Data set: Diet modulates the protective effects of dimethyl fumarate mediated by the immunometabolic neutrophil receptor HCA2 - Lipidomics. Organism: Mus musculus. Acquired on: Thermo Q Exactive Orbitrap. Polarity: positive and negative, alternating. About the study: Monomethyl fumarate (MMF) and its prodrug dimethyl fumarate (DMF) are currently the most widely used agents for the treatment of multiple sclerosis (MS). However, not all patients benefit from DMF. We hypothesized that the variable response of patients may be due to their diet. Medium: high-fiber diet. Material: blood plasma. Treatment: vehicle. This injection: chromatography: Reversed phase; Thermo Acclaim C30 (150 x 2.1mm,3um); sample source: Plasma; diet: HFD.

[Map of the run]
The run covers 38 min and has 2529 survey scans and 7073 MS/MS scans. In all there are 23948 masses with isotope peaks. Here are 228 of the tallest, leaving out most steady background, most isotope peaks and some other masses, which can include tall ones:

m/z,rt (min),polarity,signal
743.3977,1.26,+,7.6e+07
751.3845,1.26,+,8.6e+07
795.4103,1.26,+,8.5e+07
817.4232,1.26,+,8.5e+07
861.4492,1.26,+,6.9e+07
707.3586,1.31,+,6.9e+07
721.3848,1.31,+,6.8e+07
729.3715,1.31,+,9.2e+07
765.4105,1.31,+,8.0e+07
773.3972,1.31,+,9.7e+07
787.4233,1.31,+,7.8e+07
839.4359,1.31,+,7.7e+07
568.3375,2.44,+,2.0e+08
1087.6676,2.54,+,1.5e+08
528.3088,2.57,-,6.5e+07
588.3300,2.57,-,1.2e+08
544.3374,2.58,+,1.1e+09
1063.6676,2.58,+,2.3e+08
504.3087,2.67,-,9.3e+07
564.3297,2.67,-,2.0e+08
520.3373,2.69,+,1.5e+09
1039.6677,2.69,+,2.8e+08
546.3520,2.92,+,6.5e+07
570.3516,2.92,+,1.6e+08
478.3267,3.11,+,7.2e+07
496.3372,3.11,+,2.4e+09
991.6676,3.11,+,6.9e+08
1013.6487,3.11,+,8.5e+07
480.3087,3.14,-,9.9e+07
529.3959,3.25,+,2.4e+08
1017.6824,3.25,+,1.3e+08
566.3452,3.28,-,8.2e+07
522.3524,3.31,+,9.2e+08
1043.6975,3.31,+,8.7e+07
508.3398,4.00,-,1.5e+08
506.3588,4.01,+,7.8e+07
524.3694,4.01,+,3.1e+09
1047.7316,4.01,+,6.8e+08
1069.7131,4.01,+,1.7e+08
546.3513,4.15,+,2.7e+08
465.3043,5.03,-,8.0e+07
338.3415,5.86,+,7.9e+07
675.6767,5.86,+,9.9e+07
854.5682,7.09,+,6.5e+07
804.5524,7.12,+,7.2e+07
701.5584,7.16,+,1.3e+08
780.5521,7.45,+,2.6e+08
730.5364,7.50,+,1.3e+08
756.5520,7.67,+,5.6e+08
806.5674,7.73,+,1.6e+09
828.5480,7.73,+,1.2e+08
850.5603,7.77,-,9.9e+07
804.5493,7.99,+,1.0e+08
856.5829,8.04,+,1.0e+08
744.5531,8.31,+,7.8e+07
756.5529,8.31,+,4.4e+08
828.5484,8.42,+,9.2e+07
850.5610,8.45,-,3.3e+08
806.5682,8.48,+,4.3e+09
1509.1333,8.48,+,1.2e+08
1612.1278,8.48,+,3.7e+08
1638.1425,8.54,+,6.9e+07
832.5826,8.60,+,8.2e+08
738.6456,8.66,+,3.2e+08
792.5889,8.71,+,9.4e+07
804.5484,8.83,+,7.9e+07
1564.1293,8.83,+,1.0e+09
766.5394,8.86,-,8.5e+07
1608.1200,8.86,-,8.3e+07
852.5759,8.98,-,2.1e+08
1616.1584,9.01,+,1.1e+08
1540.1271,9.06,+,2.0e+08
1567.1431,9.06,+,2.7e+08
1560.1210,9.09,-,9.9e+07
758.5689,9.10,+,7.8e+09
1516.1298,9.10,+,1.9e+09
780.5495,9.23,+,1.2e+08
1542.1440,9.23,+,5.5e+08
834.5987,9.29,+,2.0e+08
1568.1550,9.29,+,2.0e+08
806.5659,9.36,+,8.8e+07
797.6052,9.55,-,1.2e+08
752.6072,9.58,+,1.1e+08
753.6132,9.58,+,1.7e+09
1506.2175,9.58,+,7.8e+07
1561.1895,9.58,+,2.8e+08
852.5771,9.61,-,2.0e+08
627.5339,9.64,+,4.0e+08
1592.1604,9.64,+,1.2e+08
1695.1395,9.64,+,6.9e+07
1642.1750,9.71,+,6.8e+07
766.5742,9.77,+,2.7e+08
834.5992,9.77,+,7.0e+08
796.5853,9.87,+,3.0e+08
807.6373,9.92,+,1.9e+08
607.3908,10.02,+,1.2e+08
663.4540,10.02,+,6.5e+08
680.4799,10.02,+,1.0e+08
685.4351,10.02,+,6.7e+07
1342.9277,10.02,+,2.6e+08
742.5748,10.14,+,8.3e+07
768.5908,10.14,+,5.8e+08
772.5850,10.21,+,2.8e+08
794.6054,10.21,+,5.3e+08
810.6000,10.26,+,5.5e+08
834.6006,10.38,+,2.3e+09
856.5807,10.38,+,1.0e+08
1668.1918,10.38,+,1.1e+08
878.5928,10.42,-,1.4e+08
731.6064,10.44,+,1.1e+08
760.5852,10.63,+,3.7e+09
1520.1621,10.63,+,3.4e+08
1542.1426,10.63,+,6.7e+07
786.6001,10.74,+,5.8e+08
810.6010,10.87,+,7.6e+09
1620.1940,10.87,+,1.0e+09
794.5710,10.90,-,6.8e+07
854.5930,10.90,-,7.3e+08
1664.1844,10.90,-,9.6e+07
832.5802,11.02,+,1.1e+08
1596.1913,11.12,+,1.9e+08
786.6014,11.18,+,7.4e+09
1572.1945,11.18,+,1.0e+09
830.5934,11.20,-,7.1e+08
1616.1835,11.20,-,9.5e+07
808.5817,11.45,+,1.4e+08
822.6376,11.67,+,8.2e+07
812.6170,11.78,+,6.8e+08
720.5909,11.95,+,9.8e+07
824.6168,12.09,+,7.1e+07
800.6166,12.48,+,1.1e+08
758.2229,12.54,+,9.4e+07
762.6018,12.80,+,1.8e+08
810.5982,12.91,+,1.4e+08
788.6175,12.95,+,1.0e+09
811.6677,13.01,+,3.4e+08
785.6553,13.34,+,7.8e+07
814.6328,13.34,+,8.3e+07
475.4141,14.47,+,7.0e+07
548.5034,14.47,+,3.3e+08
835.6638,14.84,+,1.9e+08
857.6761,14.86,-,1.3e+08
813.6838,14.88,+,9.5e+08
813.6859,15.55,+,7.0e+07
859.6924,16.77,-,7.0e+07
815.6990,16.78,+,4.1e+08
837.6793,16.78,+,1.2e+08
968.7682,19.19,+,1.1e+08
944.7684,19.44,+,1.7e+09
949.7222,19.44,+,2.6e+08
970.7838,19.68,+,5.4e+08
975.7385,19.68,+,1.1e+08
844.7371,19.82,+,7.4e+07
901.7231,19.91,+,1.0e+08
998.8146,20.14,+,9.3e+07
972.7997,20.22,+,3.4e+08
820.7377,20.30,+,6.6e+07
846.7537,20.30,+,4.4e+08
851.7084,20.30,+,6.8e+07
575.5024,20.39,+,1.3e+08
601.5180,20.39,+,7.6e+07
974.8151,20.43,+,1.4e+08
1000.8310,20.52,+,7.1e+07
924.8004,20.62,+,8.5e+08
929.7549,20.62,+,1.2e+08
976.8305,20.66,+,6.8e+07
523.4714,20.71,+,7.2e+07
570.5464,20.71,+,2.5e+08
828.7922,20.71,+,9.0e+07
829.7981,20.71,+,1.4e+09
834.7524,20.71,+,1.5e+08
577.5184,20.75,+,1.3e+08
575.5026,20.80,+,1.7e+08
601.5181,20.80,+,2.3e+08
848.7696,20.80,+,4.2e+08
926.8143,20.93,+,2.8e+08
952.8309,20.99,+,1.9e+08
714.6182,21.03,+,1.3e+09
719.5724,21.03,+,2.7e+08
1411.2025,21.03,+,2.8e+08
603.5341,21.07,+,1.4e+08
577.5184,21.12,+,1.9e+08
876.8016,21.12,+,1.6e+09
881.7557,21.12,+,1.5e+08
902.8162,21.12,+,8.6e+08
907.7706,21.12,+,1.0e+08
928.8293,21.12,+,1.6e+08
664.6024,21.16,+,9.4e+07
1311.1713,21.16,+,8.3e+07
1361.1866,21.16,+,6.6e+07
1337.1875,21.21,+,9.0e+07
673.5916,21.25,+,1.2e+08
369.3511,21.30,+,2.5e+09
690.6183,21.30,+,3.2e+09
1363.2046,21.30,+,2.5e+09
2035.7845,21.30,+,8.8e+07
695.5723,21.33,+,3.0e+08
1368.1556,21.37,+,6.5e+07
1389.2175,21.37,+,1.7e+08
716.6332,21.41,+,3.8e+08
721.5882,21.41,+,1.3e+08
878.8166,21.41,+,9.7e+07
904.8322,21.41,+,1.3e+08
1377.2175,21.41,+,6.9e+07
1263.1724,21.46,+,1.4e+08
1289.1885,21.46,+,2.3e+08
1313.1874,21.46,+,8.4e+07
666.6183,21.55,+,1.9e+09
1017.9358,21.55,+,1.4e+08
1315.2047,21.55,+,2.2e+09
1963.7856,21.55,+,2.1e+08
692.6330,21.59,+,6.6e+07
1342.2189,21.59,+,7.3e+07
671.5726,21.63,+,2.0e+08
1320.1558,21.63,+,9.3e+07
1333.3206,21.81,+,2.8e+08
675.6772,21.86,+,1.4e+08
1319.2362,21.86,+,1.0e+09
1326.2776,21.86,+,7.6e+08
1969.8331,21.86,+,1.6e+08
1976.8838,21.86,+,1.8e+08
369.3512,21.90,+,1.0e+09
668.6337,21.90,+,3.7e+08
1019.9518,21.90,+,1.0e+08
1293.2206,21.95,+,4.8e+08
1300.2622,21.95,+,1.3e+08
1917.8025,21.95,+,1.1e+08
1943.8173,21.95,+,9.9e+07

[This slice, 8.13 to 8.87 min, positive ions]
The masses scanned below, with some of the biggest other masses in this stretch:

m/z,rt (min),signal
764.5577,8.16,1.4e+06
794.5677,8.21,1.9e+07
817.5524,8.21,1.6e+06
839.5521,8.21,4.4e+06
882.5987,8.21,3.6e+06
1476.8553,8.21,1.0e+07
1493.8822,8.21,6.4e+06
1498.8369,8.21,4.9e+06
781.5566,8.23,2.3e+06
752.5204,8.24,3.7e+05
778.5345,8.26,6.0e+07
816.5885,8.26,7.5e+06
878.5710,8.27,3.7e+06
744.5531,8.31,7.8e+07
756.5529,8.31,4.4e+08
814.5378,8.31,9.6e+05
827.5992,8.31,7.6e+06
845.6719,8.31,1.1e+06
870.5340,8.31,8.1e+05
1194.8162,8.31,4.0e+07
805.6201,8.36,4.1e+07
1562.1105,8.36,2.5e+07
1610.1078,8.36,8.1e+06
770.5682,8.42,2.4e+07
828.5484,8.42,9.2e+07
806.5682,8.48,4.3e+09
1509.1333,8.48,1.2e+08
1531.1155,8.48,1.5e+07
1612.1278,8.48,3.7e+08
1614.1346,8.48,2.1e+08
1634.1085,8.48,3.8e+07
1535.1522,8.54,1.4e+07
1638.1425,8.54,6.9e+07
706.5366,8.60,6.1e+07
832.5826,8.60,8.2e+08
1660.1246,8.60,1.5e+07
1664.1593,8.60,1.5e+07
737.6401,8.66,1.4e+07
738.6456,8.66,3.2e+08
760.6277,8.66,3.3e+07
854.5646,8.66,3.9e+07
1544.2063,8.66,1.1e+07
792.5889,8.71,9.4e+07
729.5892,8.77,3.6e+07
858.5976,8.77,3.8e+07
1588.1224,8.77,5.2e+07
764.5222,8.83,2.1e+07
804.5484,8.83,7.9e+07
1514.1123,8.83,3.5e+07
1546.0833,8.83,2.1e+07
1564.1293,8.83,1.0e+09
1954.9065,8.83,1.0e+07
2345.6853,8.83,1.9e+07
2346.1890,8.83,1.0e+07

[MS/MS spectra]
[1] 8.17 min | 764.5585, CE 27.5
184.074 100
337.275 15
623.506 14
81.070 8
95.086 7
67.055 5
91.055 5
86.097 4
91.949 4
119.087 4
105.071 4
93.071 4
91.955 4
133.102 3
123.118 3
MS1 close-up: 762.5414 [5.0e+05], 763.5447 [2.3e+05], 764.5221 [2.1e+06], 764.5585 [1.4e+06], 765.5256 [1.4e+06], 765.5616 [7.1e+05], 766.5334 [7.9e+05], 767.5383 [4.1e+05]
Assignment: Ion C44H79NO7P+, likely [M+H]+ of C44H78NO7P; structure open. Confidence 0.93.
Peak formulas, by exact mass: m/z 67.055 C5H7+ | m/z 81.070 C6H9+ | m/z 86.097 C5H12N+ | m/z 91.055 C7H7+ | m/z 95.086 C7H11+ | m/z 119.087 C9H11+ | m/z 184.074 C5H15NO4P+ | m/z 337.275 C21H37O3+

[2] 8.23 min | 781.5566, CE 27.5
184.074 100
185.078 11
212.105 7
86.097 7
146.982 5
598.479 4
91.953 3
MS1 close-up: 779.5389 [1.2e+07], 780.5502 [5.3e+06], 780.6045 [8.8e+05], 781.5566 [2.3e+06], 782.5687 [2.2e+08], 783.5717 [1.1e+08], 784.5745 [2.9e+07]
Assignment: Likely the lipid PC 36:5 (C44H78NO8P, [M+H]+). What was isolated is the M+1 isotope of that ion. Confidence 0.73.

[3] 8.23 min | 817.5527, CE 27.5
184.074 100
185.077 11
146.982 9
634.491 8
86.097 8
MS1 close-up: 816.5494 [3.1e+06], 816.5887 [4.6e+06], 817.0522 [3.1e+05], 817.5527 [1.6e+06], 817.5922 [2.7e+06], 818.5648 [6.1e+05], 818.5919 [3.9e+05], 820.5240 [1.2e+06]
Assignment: Ion formula probably C45H80NNaO8P+. What was isolated is the M+1 isotope of that ion. Confidence 0.71. The spectrum may be mixed.

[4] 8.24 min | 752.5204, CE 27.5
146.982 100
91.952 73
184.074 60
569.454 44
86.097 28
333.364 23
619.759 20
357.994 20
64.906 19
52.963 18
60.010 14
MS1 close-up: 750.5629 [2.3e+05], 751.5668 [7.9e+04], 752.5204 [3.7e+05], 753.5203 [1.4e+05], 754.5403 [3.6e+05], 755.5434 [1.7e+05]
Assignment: Likely the lipid PC 32:2 (C40H76NO8P, [M+Na]+). Confidence 0.82.
Peak formulas, by exact mass: m/z 86.097 C5H12N+ | m/z 146.982 C2H5NaO4P+

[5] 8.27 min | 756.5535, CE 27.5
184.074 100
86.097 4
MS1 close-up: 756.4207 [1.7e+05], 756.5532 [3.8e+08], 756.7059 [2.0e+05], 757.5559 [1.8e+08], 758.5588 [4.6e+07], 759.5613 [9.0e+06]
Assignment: Ion C42H79NO8P+, likely [M+H]+ of C42H78NO8P; structure open. Confidence 0.93.
Peak formulas, by exact mass: m/z 86.097 C5H12N+ | m/z 184.074 C5H15NO4P+

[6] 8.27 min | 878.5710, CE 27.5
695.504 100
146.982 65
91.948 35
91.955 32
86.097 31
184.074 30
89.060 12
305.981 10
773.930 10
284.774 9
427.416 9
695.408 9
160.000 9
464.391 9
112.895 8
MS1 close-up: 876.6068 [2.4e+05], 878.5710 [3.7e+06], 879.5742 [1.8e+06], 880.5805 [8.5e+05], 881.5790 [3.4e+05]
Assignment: Ion C50H82NNaO8P+, likely [M+Na]+ of C50H82NO8P; structure open. Confidence 0.78. Likely class: Glycerophospholipids.
Peak formulas, by exact mass: m/z 86.097 C5H12N+ | m/z 146.982 C2H5NaO4P+ | m/z 427.416 C27H55O3+

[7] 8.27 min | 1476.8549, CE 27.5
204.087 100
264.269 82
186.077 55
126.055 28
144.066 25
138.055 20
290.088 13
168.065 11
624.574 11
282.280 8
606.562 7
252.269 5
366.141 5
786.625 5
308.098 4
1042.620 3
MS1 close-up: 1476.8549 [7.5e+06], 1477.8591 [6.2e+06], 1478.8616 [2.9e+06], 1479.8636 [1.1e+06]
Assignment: Ion C73H126N3O27+, likely [M+H]+ of C73H125N3O27; structure open. Confidence 0.83. Likely class: Sphingolipids.
Peak formulas, by exact mass: m/z 126.055 C6H8NO2+ | m/z 138.055 C7H8NO2+ | m/z 144.066 C6H10NO3+ | m/z 168.065 C8H10NO3+ | m/z 186.077 C8H12NO4+ | m/z 204.087 C8H14NO5+ | m/z 252.269 C17H34N+ | m/z 264.269 C18H34N+ | m/z 282.280 C18H36NO+ | m/z 290.088 C11H16NO8+ | m/z 366.141 C14H24NO10+

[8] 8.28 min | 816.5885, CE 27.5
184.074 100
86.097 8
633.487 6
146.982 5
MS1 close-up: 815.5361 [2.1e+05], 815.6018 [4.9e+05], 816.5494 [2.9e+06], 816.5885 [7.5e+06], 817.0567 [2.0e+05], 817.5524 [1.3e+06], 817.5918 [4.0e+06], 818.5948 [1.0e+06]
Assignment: Ion formula probably C46H84NNaO7P+. Confidence 0.57.
Peak formulas, by exact mass: m/z 86.097 C5H12N+ | m/z 146.982 C2H5NaO4P+

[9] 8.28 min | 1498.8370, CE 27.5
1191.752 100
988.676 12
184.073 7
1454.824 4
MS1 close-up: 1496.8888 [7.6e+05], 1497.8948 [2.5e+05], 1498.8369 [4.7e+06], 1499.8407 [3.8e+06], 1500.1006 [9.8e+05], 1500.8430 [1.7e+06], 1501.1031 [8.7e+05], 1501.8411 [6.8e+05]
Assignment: Appears at about the same time as scan 7, and together they fit one molecule, C73H125N3O27, as [M+H]+ there and [M+Na]+ here. The ion is then C73H125N3NaO27+.

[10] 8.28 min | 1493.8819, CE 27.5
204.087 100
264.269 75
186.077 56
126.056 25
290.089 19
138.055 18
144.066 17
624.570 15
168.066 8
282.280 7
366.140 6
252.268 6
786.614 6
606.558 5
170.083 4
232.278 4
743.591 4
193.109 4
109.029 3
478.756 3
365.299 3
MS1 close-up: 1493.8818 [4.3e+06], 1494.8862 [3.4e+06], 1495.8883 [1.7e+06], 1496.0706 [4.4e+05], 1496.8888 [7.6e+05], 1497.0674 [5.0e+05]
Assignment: Elutes with scan 7, and the two masses fit one molecule, C73H125N3O27, as [M+H]+ there and [M+NH4]+ here. That would make the ion C73H129N4O27+.
Peak formulas, by exact mass: m/z 126.056 C6H8NO2+ | m/z 138.055 C7H8NO2+ | m/z 144.066 C6H10NO3+ | m/z 168.066 C8H10NO3+ | m/z 170.083 C8H12NO3+ | m/z 186.077 C8H12NO4+ | m/z 204.087 C8H14NO5+ | m/z 252.268 C17H34N+ | m/z 264.269 C18H34N+ | m/z 282.280 C18H36NO+ | m/z 290.089 C11H16NO8+

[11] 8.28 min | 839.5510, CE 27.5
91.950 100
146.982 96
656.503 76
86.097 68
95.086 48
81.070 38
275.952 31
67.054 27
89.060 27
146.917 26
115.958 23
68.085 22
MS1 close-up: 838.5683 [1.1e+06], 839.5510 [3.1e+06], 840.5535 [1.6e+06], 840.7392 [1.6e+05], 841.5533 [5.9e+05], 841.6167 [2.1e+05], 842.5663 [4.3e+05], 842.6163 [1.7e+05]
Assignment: Fragments with one fitting formula: 95.086 C7H11+, 89.060 C4H9O2+, 86.097 C5H12N+, 81.070 C6H9+, 67.054 C5H7+.

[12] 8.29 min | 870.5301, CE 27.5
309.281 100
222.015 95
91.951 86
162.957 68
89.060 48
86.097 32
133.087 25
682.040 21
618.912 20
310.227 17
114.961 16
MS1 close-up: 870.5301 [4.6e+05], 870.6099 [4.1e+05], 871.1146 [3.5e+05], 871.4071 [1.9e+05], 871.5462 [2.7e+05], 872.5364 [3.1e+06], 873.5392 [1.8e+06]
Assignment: Fragments with one fitting formula: 89.060 C4H9O2+, 86.097 C5H12N+.

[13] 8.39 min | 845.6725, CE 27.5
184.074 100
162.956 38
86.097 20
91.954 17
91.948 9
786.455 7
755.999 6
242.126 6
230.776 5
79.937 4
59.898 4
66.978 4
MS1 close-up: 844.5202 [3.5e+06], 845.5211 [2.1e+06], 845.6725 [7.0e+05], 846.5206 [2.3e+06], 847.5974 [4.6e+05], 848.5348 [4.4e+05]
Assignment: Ion formula probably C47H94N2O8P+. Confidence 0.51. The spectrum may be mixed.
Peak formulas, by exact mass: m/z 86.097 C5H12N+ | m/z 184.074 C5H15NO4P+

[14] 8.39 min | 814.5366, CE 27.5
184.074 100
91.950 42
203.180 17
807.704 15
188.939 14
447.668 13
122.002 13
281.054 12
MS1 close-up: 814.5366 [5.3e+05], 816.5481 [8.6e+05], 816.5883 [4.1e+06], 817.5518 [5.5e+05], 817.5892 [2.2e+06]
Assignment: Level 4: C47H77NO8P+.
Peak formulas, by exact mass: m/z 122.002 C2H5NO3P+ | m/z 184.074 C5H15NO4P+ | m/z 203.180 C15H23+

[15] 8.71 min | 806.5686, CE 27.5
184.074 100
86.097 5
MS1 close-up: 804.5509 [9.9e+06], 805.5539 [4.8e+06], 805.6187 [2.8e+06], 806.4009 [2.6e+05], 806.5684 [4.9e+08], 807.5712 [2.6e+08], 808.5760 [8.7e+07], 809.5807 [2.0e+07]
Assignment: Ion C46H81NO8P+, likely [M+H]+ of C46H80NO8P; structure open. Confidence 0.90.
Peak formulas, by exact mass: m/z 86.097 C5H12N+ | m/z 184.074 C5H15NO4P+

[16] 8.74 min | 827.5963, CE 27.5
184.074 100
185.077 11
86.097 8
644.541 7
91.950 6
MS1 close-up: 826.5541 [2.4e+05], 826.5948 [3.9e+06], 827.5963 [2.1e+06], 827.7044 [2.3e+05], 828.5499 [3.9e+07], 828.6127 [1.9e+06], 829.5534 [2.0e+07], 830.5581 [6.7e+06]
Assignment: Tentatively the lipid PC 38:4;O (C46H84NO9P, [M+H]+). What was isolated is the M+1 isotope of that ion. Confidence 0.66.

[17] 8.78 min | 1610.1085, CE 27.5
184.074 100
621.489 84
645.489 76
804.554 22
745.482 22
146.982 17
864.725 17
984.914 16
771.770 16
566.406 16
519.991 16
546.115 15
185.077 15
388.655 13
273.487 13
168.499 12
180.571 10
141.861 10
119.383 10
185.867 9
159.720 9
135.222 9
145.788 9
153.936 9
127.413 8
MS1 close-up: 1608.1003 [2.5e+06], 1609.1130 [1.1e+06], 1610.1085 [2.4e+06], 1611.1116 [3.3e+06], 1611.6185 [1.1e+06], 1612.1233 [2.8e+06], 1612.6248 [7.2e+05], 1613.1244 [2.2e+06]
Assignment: Ion formula probably C90H160N2NaO16P2+. This ion alone may not settle the call. Some main peaks are unassigned, so the spectrum may be mixed.

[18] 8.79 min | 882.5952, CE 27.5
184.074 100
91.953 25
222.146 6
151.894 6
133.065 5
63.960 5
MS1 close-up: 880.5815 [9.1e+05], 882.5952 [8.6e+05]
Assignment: Ion formula probably C52H85NO8P+. Confidence 0.61.
Peak formulas, by exact mass: m/z 133.065 C9H9O+ | m/z 184.074 C5H15NO4P+

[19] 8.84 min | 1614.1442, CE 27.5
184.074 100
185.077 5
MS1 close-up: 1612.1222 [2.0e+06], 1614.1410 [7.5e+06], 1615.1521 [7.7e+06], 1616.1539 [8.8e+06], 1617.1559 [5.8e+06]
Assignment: Ion formula probably C90H164N2NaO16P2+.

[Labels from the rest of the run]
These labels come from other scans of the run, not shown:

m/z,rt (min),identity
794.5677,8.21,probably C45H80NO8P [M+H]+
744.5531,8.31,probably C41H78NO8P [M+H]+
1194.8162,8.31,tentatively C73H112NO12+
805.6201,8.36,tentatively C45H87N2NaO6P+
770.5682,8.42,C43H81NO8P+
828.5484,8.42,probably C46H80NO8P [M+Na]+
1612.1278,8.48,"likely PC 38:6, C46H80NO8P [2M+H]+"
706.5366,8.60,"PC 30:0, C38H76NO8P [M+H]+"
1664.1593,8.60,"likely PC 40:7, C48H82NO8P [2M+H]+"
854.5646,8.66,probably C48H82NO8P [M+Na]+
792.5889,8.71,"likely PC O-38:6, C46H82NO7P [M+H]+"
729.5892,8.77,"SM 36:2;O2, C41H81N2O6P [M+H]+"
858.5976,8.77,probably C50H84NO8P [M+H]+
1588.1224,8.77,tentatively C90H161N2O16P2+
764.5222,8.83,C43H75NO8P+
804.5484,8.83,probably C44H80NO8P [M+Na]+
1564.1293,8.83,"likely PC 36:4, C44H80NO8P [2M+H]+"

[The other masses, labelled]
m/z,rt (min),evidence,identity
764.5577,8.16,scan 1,probably C44H78NO7P [M+H]+
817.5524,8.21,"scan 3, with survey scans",probably an isotope peak of 816.5494
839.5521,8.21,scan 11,not assigned
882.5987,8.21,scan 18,tentatively C52H85NO8P+
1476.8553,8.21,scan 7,probably C73H125N3O27 [M+H]+
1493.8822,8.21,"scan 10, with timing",probably [M+NH4]+ of the molecule that gives 1476.8553 (C73H125N3O27)
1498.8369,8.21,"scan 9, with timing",probably [M+Na]+ of the molecule that gives 1476.8553 (C73H125N3O27)
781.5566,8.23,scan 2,perhaps an isotope peak of C44H79NO8P+
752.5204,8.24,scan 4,"likely PC 32:2, C40H76NO8P [M+Na]+"
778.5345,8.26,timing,probably [M+Na]+ of the molecule that gives 756.5529 (C42H78NO8P)
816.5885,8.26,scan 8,tentatively C46H84NNaO7P+
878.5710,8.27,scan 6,probably C50H82NO8P [M+Na]+
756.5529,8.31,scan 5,probably C42H78NO8P [M+H]+
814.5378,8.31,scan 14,C47H77NO8P+
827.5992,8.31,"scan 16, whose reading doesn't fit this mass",not assigned
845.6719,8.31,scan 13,tentatively C47H94N2O8P+ (the spectrum may be mixed)
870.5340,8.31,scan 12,not assigned
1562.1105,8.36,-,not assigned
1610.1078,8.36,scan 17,tentatively C90H160N2NaO16P2+ (the spectrum may be mixed)
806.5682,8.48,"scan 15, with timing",probably [M+H]+ of the molecule that gives 1612.1278 (likely PC 38:6)
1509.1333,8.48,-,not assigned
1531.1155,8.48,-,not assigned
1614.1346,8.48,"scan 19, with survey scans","probably an isotope peak of 1612.1278, and not the ion that its scan alone suggests"
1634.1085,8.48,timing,probably [2M+Na]+ of the molecule that gives 1612.1278 (likely PC 38:6)
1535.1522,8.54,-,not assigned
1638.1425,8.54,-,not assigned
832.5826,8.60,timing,probably [M+H]+ of the molecule that gives 1664.1593 (likely PC 40:7)
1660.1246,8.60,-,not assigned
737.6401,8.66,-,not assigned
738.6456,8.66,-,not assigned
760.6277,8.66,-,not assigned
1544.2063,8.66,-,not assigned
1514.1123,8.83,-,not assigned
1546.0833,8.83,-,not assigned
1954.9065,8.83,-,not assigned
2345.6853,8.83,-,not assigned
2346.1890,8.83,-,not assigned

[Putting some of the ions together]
- At 8.21 min, 3 masses probably come from one molecule, C73H125N3O27: 1476.8553 [M+H]+, 1498.8369 [M+Na]+ and 1493.8822 [M+NH4]+.
- At 8.31 min, 2 masses probably come from one molecule, C42H78NO8P: 756.5529 [M+H]+ and 778.5345 [M+Na]+.
- At 8.48 min, 3 masses probably come from one molecule, likely PC 38:6 (C46H80NO8P): 1612.1278 [2M+H]+, 806.5682 [M+H]+ and 1634.1085 [2M+Na]+.
- At 8.60 min, 2 masses probably come from one molecule, likely PC 40:7 (C48H82NO8P): 1664.1593 [2M+H]+ and 832.5826 [M+H]+.